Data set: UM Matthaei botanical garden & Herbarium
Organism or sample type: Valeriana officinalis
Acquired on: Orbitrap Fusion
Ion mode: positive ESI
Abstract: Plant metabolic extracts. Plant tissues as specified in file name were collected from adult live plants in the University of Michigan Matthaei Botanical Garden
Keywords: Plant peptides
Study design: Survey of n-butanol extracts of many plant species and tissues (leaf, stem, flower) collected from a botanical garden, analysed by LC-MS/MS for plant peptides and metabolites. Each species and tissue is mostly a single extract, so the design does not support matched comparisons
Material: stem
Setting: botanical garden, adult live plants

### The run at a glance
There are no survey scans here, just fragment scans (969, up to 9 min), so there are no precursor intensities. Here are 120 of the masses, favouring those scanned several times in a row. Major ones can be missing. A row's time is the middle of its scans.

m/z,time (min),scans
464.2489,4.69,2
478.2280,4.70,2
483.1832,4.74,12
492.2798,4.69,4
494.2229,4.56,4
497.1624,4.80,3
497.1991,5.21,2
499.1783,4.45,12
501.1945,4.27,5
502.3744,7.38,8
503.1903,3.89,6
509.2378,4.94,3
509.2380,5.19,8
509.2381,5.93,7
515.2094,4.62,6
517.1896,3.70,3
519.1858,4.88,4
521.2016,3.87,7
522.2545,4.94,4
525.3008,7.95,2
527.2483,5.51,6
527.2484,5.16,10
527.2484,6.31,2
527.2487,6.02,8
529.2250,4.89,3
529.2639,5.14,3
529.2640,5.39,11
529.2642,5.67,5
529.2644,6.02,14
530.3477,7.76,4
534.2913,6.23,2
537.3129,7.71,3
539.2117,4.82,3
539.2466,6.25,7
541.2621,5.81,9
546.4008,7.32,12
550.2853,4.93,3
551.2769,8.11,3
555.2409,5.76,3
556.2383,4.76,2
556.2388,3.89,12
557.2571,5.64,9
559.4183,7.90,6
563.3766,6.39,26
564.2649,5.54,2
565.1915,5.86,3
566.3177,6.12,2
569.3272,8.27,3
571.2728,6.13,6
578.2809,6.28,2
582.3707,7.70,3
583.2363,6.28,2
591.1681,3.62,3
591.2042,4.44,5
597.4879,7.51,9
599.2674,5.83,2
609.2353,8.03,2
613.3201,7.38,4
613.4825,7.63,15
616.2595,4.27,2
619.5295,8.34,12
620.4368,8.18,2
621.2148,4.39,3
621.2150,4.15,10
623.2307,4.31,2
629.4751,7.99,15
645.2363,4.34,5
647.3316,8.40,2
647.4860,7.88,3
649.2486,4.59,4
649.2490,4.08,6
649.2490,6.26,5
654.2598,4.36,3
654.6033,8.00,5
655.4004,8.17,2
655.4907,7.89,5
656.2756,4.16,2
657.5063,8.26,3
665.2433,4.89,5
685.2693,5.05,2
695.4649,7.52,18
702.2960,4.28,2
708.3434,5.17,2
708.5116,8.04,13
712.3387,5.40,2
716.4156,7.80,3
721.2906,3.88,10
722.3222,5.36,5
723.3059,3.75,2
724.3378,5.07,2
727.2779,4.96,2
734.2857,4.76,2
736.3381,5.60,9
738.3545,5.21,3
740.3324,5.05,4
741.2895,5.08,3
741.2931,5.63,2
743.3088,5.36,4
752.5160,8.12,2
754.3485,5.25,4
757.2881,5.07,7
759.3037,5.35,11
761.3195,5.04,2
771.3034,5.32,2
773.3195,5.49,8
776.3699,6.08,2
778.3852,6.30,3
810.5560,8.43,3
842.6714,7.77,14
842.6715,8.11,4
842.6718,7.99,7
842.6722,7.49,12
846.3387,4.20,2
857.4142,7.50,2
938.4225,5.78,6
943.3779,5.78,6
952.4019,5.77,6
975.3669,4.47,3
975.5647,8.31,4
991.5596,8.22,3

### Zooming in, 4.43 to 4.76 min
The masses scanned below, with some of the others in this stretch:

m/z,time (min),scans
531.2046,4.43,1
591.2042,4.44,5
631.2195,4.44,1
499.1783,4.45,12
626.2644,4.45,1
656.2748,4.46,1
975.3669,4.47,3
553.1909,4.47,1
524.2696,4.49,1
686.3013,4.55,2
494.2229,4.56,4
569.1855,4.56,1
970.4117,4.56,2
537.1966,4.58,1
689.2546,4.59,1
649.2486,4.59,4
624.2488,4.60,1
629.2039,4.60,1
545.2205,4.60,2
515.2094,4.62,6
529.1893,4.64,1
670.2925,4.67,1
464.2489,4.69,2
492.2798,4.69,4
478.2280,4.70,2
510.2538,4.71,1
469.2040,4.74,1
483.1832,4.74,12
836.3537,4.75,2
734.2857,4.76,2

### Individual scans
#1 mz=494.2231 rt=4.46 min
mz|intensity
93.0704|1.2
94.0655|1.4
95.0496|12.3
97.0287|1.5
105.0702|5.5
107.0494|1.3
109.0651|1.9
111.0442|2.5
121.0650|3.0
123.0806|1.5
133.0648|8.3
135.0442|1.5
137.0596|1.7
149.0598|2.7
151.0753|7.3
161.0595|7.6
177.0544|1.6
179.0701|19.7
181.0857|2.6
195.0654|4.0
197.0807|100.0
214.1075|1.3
Ion C21H36NO12+, likely [M+NH4]+ of C21H32O12; structure open. Likely class: Prenol lipids.

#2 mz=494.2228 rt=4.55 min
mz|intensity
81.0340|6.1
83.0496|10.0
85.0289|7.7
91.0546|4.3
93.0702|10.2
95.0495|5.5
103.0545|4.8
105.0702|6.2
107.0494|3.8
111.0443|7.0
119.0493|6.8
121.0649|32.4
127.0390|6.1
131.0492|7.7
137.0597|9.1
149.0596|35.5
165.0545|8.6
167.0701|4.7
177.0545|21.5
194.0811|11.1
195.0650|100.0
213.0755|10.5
Ion C21H36NO12+, likely [M+NH4]+ of C21H32O12; structure open. Likely class: Organooxygen compounds.

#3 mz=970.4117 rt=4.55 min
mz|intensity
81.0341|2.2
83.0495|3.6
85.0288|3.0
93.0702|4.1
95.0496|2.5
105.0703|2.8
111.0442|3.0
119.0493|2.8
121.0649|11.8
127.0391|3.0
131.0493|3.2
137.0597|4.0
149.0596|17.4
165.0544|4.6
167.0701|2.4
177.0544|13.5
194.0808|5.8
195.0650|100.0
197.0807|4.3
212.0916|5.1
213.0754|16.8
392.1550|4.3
Ion C42H68NO24+, likely [2M+NH4]+ of C21H32O12; structure open. Likely class: Prenol lipids. This ion alone may not settle the call.

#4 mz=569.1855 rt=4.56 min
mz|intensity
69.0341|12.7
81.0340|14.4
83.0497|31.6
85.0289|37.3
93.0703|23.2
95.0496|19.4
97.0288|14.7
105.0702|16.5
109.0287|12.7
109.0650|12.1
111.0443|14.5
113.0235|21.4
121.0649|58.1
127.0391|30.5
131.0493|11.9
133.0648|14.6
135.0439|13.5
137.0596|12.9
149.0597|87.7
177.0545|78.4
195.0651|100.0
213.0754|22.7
Ion C26H33O14+, likely [M+H]+ of C26H32O14; structure open. A better scan would help confirm this.

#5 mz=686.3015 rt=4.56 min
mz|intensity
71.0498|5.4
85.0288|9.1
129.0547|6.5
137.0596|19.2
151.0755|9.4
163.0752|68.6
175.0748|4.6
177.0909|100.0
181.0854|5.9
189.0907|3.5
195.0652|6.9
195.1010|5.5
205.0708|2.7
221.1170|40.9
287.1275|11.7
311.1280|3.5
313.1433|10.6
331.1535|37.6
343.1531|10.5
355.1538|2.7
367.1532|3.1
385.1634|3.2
Ion C32H48NO15+, likely [M+NH4]+ of C32H44O15; structure open. Likely class: 2-arylbenzofuran flavonoids.
Ranked candidates for C32H44O15 [M+NH4]+: COc1cc(C2Oc3c(OC)cc(CCCO)cc3C2COC2OC(COC3OC(C)C(O)C(O)C3O)C(O)C(O)C2O)ccc1O: 0.18 | COc1cc(C2Oc3c(OC)cc(CCCOC4OC(CO)C(O)C(O)C4O)cc3C2COC2OC(C)C(O)C(O)C2O)ccc1O: 0.14 | COc1cc(C2Oc3c(OC)cc(CCCO)cc3C2COC2OC(CO)C(O)C(O)C2O)ccc1OC1OC(C)C(O)C(O)C1O (in silico): 0.06 | not listed: 0.62

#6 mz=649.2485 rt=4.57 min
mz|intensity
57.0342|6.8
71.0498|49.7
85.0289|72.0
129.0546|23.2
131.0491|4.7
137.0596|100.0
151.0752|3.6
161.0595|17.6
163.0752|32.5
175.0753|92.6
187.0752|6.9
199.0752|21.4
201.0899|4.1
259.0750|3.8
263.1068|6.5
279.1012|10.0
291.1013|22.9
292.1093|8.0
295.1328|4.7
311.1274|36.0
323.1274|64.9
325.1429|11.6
Ion formula C32H41O14+; adduct and structure open.

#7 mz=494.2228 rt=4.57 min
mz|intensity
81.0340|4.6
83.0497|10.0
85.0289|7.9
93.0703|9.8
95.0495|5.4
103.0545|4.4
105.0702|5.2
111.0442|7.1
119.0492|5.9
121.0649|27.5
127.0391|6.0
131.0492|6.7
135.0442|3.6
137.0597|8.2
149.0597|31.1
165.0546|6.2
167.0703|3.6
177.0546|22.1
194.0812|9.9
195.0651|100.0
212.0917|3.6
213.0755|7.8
Ion C21H36NO12+, likely [M+NH4]+ of C21H32O12; structure open.

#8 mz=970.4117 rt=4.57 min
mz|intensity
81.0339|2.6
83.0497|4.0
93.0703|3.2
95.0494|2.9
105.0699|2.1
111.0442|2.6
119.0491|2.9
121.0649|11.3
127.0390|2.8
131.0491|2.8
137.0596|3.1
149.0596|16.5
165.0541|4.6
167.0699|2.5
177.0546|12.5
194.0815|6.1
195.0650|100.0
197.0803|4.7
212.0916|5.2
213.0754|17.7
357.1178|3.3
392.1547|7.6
Ion C42H68NO24+, likely [2M+NH4]+ of C21H32O12; structure open. Likely class: Prenol lipids. This ion alone may not settle the call.

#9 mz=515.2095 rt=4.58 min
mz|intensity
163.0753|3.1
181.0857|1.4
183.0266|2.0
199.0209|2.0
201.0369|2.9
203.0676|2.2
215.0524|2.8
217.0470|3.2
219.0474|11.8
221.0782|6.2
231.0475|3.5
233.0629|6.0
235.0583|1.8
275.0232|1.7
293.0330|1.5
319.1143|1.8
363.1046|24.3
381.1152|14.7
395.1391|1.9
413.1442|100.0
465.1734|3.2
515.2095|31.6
Ion C22H36NaO12+, likely [M+Na]+ of C22H36O12; structure open.

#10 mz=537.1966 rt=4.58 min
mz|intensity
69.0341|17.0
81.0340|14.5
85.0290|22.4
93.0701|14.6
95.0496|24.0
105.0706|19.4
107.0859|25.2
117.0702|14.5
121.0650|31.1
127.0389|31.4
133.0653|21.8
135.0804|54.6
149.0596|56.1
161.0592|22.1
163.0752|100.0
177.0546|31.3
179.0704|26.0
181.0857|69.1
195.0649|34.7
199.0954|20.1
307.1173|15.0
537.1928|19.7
Ion formula C26H33O12+; adduct and structure open.

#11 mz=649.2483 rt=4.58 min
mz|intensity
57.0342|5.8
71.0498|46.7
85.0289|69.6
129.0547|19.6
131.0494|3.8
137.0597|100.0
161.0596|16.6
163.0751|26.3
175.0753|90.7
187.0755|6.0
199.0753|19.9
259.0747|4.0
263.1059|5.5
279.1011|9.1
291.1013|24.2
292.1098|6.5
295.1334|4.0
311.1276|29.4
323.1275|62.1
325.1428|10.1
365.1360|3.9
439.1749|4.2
Ion formula C32H41O14+; adduct and structure open.

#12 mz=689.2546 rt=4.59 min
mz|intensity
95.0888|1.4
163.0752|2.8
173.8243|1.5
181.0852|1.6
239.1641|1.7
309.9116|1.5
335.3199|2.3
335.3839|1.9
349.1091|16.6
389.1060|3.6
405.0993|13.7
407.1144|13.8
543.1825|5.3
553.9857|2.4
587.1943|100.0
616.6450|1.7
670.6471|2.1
Tentative composition C33H41N2O14+. This ion alone may not settle the call.

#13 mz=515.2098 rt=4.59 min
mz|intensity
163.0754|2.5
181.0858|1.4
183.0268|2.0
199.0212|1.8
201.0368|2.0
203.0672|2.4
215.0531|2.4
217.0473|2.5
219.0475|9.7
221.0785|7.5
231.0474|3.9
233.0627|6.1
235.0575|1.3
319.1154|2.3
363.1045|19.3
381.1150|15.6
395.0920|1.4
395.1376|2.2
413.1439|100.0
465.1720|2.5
Ion C22H36NaO12+, likely [M+Na]+ of C22H36O12; structure open.

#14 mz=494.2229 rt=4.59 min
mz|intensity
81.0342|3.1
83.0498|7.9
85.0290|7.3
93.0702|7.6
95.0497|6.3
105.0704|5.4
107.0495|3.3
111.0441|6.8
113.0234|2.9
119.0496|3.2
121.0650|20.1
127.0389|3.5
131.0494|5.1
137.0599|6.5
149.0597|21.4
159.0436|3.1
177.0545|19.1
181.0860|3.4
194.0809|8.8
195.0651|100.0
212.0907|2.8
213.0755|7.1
Ion C21H36NO12+, likely [M+NH4]+ of C21H32O12; structure open. Likely class: Organooxygen compounds.

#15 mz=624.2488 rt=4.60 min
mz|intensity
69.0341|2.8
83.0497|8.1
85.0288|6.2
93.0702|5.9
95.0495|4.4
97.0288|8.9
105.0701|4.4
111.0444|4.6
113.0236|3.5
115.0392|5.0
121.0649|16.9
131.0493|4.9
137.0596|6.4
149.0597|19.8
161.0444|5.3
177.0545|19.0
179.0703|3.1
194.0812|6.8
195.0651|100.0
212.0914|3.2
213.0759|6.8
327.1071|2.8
Ion formula C26H42NO16+; adduct and structure open.

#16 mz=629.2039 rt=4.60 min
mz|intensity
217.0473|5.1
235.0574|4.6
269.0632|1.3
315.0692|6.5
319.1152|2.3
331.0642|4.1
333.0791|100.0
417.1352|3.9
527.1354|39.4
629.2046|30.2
Tentative composition C26H38NaO16+.

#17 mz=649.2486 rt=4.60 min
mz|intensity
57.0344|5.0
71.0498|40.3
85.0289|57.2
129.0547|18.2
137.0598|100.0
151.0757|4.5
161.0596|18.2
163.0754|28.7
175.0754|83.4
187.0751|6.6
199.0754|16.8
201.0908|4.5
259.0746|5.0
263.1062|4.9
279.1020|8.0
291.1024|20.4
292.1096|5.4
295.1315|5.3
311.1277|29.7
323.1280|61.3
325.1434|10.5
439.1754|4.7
Ion formula C32H41O14+; adduct and structure open.

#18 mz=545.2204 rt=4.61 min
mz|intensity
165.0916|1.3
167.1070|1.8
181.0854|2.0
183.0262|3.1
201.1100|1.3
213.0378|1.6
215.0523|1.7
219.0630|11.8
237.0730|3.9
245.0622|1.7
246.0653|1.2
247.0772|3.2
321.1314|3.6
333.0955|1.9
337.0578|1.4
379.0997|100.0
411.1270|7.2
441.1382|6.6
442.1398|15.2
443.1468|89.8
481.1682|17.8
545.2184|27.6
Tentative composition C23H38NaO13+. This ion alone may not settle the call. Much of the strong signal is not assigned to this ion.

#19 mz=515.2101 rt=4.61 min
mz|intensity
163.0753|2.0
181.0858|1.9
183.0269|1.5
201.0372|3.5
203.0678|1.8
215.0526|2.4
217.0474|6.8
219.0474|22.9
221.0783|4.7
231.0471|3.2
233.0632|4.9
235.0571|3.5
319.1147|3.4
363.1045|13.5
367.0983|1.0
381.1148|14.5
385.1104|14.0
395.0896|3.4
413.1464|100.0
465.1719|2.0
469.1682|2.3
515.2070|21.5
Ion C22H36NaO12+, likely [M+Na]+ of C22H36O12; structure open.

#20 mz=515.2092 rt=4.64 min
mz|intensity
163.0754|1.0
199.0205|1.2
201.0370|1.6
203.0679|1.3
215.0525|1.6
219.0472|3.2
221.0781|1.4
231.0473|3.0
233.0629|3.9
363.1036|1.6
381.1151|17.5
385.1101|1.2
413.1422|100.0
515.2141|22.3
Ion C22H36NaO12+, likely [M+Na]+ of C22H36O12; structure open.

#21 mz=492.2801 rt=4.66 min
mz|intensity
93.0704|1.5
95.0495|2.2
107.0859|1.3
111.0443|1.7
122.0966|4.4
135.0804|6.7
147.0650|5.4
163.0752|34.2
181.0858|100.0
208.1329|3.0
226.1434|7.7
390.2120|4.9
Assigned ions: 226.1434 C12H20NO3+, 181.0858 C10H13O3+, 163.0752 C10H11O2+. Tentative composition C23H42NO10+.

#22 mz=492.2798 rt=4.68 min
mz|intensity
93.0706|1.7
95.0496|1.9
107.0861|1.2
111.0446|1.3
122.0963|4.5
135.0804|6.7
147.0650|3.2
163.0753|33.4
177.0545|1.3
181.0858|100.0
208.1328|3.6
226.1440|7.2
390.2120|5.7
Tentative composition C23H42NO10+.

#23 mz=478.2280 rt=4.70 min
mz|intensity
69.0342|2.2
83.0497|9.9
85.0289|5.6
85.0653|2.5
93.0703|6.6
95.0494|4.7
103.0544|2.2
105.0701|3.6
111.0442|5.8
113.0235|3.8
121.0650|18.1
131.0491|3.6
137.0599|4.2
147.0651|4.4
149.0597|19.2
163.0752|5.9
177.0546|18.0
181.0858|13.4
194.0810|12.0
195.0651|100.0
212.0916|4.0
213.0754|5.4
Ion C21H36NO11+, likely [M+NH4]+ of C21H32O11; structure open.

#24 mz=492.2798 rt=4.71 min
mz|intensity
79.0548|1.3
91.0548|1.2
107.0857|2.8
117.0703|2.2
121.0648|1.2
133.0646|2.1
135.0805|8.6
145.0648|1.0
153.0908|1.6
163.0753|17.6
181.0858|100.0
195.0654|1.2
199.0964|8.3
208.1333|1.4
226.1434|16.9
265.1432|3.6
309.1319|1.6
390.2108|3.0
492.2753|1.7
Tentative composition C23H42NO10+.

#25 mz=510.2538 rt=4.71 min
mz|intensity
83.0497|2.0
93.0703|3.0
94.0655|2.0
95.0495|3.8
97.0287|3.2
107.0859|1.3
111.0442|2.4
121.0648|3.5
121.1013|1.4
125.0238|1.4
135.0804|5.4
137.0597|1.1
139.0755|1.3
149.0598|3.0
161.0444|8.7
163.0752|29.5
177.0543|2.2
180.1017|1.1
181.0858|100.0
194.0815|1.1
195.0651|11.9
Tentative composition C22H40NO12+. This ion alone may not settle the call.

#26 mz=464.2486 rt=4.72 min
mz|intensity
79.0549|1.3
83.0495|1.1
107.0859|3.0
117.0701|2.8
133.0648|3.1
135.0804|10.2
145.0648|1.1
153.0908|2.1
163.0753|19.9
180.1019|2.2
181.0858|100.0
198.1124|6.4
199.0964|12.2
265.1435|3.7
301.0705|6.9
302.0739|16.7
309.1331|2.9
Fragments: 199.0964 C10H15O4+, 181.0858 C10H13O3+, 163.0753 C10H11O2+, 135.0804 C9H11O+. Ion C21H38NO10+, likely [M+NH4]+ of C21H34O10; structure open. Likely class: Prenol lipids.
Ranked candidates for C21H34O10 [M+NH4]+: CC(C)CC(=O)OC1OC=C(COC2OC(CO)CC(O)C2O)C2CC(O)C(CO)C12 (in silico): 0.09 | CC(C)CC(=O)OC1OC=C(COC2CC(O)C(O)C(CO)O2)C2CC(O)C(CO)C12: 0.05 | not listed: 0.86

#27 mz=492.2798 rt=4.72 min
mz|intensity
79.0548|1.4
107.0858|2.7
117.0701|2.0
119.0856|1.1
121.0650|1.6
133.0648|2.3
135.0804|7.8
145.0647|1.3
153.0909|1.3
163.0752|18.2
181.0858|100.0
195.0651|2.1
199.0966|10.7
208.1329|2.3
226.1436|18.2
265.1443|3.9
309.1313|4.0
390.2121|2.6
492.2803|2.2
Tentative composition C23H42NO10+.

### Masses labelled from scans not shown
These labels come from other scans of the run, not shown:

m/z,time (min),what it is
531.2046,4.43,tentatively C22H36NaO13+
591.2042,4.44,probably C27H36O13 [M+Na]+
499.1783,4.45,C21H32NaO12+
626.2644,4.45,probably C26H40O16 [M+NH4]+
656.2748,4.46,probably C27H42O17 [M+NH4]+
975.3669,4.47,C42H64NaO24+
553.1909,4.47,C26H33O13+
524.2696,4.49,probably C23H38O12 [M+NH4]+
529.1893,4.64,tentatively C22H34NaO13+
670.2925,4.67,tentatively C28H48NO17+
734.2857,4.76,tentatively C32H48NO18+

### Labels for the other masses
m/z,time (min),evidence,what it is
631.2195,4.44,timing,probably [M+Na]+ of the molecule that gives 626.2644 (C26H40O16)
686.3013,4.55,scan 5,probably C32H44O15 [M+NH4]+
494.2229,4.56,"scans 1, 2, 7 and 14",probably C21H32O12 [M+NH4]+
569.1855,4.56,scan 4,probably C26H32O14 [M+H]+
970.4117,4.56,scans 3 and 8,probably C21H32O12 [2M+NH4]+
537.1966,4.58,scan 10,C26H33O12+
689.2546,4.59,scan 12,tentatively C33H41N2O14+
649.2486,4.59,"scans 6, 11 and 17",C32H41O14+
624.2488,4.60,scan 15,C26H42NO16+
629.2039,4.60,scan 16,tentatively C26H38NaO16+
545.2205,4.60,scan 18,tentatively C23H38NaO13+ (the spectrum may be mixed)
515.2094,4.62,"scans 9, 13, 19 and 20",probably C22H36O12 [M+Na]+
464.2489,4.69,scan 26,probably C21H34O10 [M+NH4]+
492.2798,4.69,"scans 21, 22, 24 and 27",tentatively C23H42NO10+
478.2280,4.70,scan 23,probably C21H32O11 [M+NH4]+
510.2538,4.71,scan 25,tentatively C22H40NO12+
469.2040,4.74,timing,probably [M+Na]+ of the molecule that gives 464.2489 (C21H34O10)
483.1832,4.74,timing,probably [M+Na]+ of the molecule that gives 478.2280 (C21H32O11)
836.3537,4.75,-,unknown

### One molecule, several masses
- At 4.45 min, 2 masses probably come from one molecule, C26H40O16: 626.2644 [M+NH4]+ and 631.2195 [M+Na]+.
- At 4.69 min, 2 masses probably come from one molecule, C21H34O10: 464.2489 [M+NH4]+ and 469.2040 [M+Na]+.
- At 4.70 min, 2 masses probably come from one molecule, C21H32O11: 478.2280 [M+NH4]+ and 483.1832 [M+Na]+.